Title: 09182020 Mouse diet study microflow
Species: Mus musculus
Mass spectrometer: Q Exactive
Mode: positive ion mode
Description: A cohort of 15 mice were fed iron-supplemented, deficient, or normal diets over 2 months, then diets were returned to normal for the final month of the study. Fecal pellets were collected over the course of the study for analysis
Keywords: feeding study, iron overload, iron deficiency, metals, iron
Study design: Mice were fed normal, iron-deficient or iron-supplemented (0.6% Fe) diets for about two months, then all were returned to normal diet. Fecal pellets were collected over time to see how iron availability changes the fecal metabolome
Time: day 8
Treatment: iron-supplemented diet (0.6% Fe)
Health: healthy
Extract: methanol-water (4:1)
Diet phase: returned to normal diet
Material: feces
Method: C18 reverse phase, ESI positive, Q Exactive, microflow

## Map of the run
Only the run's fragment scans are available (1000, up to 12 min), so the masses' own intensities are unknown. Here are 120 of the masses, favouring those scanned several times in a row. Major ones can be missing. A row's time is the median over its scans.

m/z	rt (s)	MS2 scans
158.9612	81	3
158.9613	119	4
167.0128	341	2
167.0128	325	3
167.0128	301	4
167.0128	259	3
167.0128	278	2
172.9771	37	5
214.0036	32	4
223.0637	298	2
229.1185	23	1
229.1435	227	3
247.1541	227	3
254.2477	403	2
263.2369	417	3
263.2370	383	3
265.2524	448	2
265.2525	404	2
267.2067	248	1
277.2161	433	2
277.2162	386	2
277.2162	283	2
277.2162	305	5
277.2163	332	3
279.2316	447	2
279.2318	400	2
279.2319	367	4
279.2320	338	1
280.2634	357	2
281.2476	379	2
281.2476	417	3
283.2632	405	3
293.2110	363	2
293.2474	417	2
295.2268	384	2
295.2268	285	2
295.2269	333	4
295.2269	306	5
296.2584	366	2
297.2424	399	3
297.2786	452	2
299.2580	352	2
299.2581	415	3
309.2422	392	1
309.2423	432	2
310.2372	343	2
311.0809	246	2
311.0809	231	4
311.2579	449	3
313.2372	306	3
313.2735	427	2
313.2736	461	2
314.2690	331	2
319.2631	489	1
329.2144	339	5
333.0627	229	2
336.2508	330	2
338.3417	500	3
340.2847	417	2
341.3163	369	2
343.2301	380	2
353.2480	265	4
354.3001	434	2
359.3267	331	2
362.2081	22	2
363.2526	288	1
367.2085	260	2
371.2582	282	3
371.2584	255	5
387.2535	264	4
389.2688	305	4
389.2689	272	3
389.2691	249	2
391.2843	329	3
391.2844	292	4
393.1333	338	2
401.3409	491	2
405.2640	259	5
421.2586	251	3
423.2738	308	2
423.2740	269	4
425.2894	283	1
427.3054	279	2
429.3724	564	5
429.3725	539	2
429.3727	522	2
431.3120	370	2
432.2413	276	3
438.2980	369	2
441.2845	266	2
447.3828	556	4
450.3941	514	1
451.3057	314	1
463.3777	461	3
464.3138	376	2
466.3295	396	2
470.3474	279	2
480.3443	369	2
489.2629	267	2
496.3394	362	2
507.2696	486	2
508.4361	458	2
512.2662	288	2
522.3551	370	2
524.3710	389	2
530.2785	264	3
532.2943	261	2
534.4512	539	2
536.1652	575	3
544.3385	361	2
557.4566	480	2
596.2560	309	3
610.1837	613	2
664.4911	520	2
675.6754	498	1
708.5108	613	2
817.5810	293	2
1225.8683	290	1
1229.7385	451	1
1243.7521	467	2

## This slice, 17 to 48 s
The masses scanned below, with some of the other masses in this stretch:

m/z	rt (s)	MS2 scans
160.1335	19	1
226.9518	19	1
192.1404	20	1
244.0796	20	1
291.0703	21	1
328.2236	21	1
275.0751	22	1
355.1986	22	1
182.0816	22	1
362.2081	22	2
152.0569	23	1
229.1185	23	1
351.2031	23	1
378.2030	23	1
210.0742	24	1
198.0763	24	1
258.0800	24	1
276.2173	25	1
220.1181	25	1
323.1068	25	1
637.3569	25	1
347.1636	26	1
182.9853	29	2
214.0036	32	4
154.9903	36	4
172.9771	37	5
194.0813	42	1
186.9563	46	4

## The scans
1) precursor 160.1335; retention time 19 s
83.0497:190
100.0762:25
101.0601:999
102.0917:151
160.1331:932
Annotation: C8H18NO2+; most likely C8H18NO2 as [M]+. No structure assigned. Estimated probability 0.71.
Chance of each structure for C8H18NO2 [M]+: (2-hydroxy-4-oxopentyl)-trimethylazanium, CC(=O)CC(O)C[N+](C)(C)C 46%; none of these 54%
Peak formulas, by exact mass: 83.0497: C5H7O+; 101.0601: C5H9O2+ (C3H9N lost); 102.0917: C5H12NO+ (C3H6O lost); 160.1331: precursor

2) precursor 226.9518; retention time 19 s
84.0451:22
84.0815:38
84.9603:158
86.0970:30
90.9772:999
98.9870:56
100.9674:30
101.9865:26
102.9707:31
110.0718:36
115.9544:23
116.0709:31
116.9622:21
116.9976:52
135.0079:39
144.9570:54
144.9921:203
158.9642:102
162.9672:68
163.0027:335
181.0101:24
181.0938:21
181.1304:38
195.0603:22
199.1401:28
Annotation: Likely salt cluster ion. This scan alone may not settle the call. Estimated probability 0.78.

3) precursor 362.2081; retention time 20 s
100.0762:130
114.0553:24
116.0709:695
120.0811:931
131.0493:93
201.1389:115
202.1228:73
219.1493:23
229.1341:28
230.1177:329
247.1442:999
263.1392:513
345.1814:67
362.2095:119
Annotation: Tentatively Val-Phe-Pro, CC(C)C(N)C(=O)NC(Cc1ccccc1)C(=O)N1CCCC1C(=O)O or a related isomer (C19H27N3O4, [M+H]+). Estimated probability 0.52. Class: Carboxylic acids and derivatives.
Peak formulas, by exact mass: 100.0762: C5H10NO+; 116.0709: C5H10NO2+; 120.0811: C8H10N+; 131.0493: C9H7O+; 201.1389: C13H17N2+; 202.1228: C13H16NO+; 230.1177: C14H16NO2+; 247.1442: C14H19N2O2+; 263.1392: C14H19N2O3+ (C5H9NO lost); 345.1814: C19H25N2O4+ (NH3 lost); 362.2095: precursor

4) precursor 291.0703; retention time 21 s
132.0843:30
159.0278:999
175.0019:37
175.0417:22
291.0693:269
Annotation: Likely Inosine, O=c1nc[nH]c2c1ncn2C1OC(CO)C(O)C1O (C10H12N4O5, [M+Na]+). Estimated probability 0.81. Class: Purine nucleosides.
Chance of each structure for C10H12N4O5 [M+Na]+: Inosine, O=c1nc[nH]c2c1ncn2C1OC(CO)C(O)C1O 81%; none of these 19%
Peak formulas, by exact mass: 159.0278: C5H4N4NaO+; 291.0693: precursor

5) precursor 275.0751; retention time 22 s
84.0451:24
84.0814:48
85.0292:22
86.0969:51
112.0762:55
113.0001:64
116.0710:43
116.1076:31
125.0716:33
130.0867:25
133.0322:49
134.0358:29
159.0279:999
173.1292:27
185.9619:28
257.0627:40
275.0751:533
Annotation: [M+Na]+ of C10H12N4O4; best candidate, uncertain: Deoxyinosine, O=c1[nH]cnc2c1ncn2C1CC(O)C(CO)O1. Estimated probability 0.57.
Chance of each structure for C10H12N4O4 [M+Na]+: Deoxyinosine, O=c1[nH]cnc2c1ncn2C1CC(O)C(CO)O1 57%; none of these 43%
Peak formulas, by exact mass: 84.0814: C5H10N+; 112.0762: C6H10NO+; 116.0710: C5H10NO2+; 159.0279: C5H4N4NaO+; 275.0751: precursor

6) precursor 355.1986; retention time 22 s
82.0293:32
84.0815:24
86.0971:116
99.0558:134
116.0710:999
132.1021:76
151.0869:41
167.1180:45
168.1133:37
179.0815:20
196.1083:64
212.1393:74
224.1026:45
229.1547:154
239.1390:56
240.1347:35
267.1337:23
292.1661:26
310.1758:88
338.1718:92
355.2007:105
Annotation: Tentative composition C16H27N4O5+. Estimated probability 0.65.
Peak formulas, by exact mass: 86.0971: C5H12N+; 99.0558: C4H7N2O+; 116.0710: C5H10NO2+; 132.1021: C6H14NO2+; 151.0869: C8H11N2O+; 167.1180: C9H15N2O+; 196.1083: C9H14N3O2+; 212.1393: C10H18N3O2+; 229.1547: C11H21N2O3+; 239.1390: C12H19N2O3+; 338.1718: C16H24N3O5+ (NH3 lost); 355.2007: precursor

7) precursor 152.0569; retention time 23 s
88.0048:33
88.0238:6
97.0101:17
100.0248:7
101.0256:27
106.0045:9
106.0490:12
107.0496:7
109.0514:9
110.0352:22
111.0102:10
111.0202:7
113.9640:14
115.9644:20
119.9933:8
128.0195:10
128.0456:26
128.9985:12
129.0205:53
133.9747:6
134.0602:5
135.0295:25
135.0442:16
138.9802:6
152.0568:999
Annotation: Tentative composition C5H6N5O+.

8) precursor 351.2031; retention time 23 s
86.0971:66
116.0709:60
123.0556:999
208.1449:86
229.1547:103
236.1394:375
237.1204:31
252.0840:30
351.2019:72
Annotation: C17H27N4O4+; most likely C17H26N4O4 as [M+H]+. No structure assigned. Estimated probability 0.79. Class: Carboxylic acids and derivatives.
Peak formulas, by exact mass: 86.0971: C5H12N+; 116.0709: C5H10NO2+; 123.0556: C6H7N2O+; 208.1449: C11H18N3O+; 229.1547: C11H21N2O3+; 236.1394: C12H18N3O2+; 351.2019: precursor

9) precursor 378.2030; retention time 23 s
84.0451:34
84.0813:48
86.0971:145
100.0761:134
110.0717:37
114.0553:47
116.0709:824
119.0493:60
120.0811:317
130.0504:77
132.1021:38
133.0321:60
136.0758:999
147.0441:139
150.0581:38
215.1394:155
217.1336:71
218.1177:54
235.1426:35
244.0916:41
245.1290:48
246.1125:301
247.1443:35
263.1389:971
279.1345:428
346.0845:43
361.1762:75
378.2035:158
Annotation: Tentatively Val-Tyr-Pro, CC(C)C(N)C(=O)NC(Cc1ccc(O)cc1)C(=O)N1CCCC1C(=O)O or a related isomer (C19H27N3O5, [M+H]+). Estimated probability 0.52. Class: Carboxylic acids and derivatives.
Chance of each structure for C19H27N3O5 [M+H]+: Val-Tyr-Pro, CC(C)C(N)C(=O)NC(Cc1ccc(O)cc1)C(=O)N1CCCC1C(=O)O 13%; NCCCCC(=O)NC(Cc1ccc(O)cc1)C(=O)N1CCCC1C(=O)O (in silico) 11%; Tyr-Val-Pro, CC(C)C(NC(=O)C(N)Cc1ccc(O)cc1)C(=O)N1CCCC1C(=O)O 7%; none of these 69%
Peak formulas, by exact mass: 84.0813: C5H10N+; 86.0971: C5H12N+; 100.0761: C5H10NO+; 114.0553: C5H8NO2+; 116.0709: C5H10NO2+; 119.0493: C8H7O+; 120.0811: C8H10N+; 130.0504: C5H8NO3+; 136.0758: C8H10NO+; 147.0441: C9H7O2+; 215.1394: C10H19N2O3+; 217.1336: C13H17N2O+; 218.1177: C13H16NO2+; 245.1290: C14H17N2O2+; 246.1125: C14H16NO3+; 263.1389: C14H19N2O3+; 279.1345: C14H19N2O4+ (C5H9NO lost); 361.1762: C19H25N2O5+ (NH3 lost); 378.2035: precursor

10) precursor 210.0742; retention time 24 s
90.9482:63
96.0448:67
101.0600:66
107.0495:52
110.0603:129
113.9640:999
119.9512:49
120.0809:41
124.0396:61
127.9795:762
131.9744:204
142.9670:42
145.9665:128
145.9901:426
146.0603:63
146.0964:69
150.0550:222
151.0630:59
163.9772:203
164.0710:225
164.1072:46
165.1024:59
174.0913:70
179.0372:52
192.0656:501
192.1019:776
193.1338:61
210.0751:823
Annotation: Tentative composition C8H13NNaO4+. This ion alone may not settle the call.

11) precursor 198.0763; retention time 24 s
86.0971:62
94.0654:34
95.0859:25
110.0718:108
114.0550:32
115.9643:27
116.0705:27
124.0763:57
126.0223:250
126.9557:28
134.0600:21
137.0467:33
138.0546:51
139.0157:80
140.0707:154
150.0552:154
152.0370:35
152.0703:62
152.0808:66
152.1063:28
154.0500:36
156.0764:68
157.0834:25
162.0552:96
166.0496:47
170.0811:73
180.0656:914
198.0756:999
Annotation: C9H12NO4+; most likely C9H11NO4 as [M+H]+. No structure assigned. Estimated probability 0.88.
Chance of each structure for C9H11NO4 [M+H]+: 3-hydroxy-2-(4-hydroxyanilino)propanoic acid, O=C(O)C(CO)Nc1ccc(O)cc1 22%; O=C(O)c1ccc(O)c(NCCO)c1 (in silico) 11%; none of these 67%
Peak formulas, by exact mass: 124.0763: C7H10NO+ (C2H2O3 lost); 138.0546: C7H8NO2+ (C2H4O2 lost); 140.0707: C7H10NO2+ (C2H2O2 lost); 150.0552: C8H8NO2+ (CH4O2 lost); 152.0703: C8H10NO2+ (CH2O2 lost); 162.0552: C9H8NO2+ (2 H2O lost); 166.0496: C8H8NO3+ (CH4O lost); 170.0811: C8H12NO3+ (CO lost); 180.0656: C9H10NO3+ (H2O lost); 198.0756: precursor

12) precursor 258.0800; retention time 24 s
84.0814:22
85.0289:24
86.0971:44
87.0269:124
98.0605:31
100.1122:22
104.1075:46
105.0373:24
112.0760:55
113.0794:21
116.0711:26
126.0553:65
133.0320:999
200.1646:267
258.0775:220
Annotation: Formula candidates: C11H16NO4S+ 0.22. By mass alone: 126.0553 C6H8NO2+, 112.0760 C6H10NO+.

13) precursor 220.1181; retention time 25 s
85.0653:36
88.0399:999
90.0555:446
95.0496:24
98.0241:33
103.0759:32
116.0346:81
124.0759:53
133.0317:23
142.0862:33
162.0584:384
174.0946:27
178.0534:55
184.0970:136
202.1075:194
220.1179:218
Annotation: [M+H]+ of C9H17NO5; best candidate, uncertain: pantothenic acid, CC(C)(CO)C(O)C(=O)NCCC(=O)O. Estimated probability 0.65. Class: Organooxygen compounds.
Chance of each structure for C9H17NO5 [M+H]+: pantothenic acid, CC(C)(CO)C(O)C(=O)NCCC(=O)O 65%; none of these 35%
Peak formulas, by exact mass: 88.0399: C3H6NO2+; 90.0555: C3H8NO2+; 116.0346: C4H6NO3+; 124.0759: C7H10NO+; 184.0970: C9H14NO3+ (2 H2O lost); 202.1075: C9H16NO4+ (H2O lost); 220.1179: precursor

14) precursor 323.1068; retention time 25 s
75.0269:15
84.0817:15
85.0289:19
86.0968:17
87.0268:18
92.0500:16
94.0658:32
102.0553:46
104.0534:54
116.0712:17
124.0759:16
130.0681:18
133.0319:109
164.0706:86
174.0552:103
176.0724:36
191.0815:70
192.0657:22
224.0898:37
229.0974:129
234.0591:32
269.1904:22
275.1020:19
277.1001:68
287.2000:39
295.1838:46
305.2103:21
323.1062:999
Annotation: Formula candidates: C15H19N2O4S+ 0.28. By mass alone: 124.0759 C7H10NO+, 116.0712 C5H10NO2+, 102.0553 C4H8NO2+, 94.0658 C6H8N+, 92.0500 C6H6N+, 86.0968 C5H12N+, 85.0289 C4H5O2+.

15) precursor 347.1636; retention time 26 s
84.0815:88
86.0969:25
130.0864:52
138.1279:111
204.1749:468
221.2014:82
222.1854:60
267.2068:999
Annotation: Formula candidates: C15H27N2O5S+ 0.77. Top candidate: [M+H]+ of C15H26N2O5S. If C15H27N2O5S+: assigned ions: 267.2068 C15H27N2O2+, 222.1854 C14H24NO+, 221.2014 C14H25N2+, 204.1749 C14H22N+, 138.1279 C9H16N+, 130.0864 C6H12NO2+, 84.0815 C5H10N+. Precursor loses SO3 to 267.2068.

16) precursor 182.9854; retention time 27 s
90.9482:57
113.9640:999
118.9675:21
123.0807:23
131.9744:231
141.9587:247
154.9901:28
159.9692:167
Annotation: Likely inorganic or metal-containing ion. Estimated probability 0.80.

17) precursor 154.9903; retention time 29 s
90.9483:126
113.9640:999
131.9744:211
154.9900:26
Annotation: Likely inorganic or metal-containing ion. Estimated probability 0.80.

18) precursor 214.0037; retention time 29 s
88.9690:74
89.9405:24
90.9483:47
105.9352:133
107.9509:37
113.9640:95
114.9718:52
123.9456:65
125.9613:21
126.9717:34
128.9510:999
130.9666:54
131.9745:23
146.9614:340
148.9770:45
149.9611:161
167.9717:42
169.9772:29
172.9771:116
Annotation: Likely inorganic or metal-containing ion. Estimated probability 0.80.

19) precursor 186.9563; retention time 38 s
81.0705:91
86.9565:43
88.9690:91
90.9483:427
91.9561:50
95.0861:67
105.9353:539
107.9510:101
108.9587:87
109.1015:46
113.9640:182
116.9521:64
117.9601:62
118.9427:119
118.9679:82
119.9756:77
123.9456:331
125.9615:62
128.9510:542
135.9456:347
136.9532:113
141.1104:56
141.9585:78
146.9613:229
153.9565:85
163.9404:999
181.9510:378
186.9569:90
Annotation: Likely inorganic or metal-containing ion. Estimated probability 0.80.

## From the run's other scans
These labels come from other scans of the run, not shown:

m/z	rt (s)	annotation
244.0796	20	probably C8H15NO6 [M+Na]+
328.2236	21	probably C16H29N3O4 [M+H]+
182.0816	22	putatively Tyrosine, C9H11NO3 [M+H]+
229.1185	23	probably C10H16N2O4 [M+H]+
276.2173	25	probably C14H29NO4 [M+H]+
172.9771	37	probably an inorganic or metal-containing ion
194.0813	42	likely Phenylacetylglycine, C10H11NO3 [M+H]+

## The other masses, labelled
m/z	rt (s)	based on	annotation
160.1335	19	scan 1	probably C8H18NO2 [M]+
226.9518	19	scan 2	probably a salt cluster ion
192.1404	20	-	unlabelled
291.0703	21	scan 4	likely Inosine, C10H12N4O5 [M+Na]+
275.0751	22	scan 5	tentatively Deoxyinosine, C10H12N4O4 [M+Na]+
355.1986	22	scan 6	tentatively C16H27N4O5+
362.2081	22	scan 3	tentatively Val-Phe-Pro or an isomer, C19H27N3O4 [M+H]+
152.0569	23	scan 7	tentatively C5H6N5O+
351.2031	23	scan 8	probably C17H26N4O4 [M+H]+
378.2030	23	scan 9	tentatively Val-Tyr-Pro or an isomer, C19H27N3O5 [M+H]+
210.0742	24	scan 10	tentatively C8H13NNaO4+
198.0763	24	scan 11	probably C9H11NO4 [M+H]+
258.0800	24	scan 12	unlabelled
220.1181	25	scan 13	tentatively pantothenic acid, C9H17NO5 [M+H]+
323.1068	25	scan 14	unlabelled
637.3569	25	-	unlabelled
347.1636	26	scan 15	unlabelled
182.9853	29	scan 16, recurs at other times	probably an inorganic or metal-containing ion (perhaps background, or a peak's tail)
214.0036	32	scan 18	probably an inorganic or metal-containing ion
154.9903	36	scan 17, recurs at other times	probably an inorganic or metal-containing ion (perhaps background, or a peak's tail)
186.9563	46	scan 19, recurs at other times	probably an inorganic or metal-containing ion (perhaps background, or a peak's tail)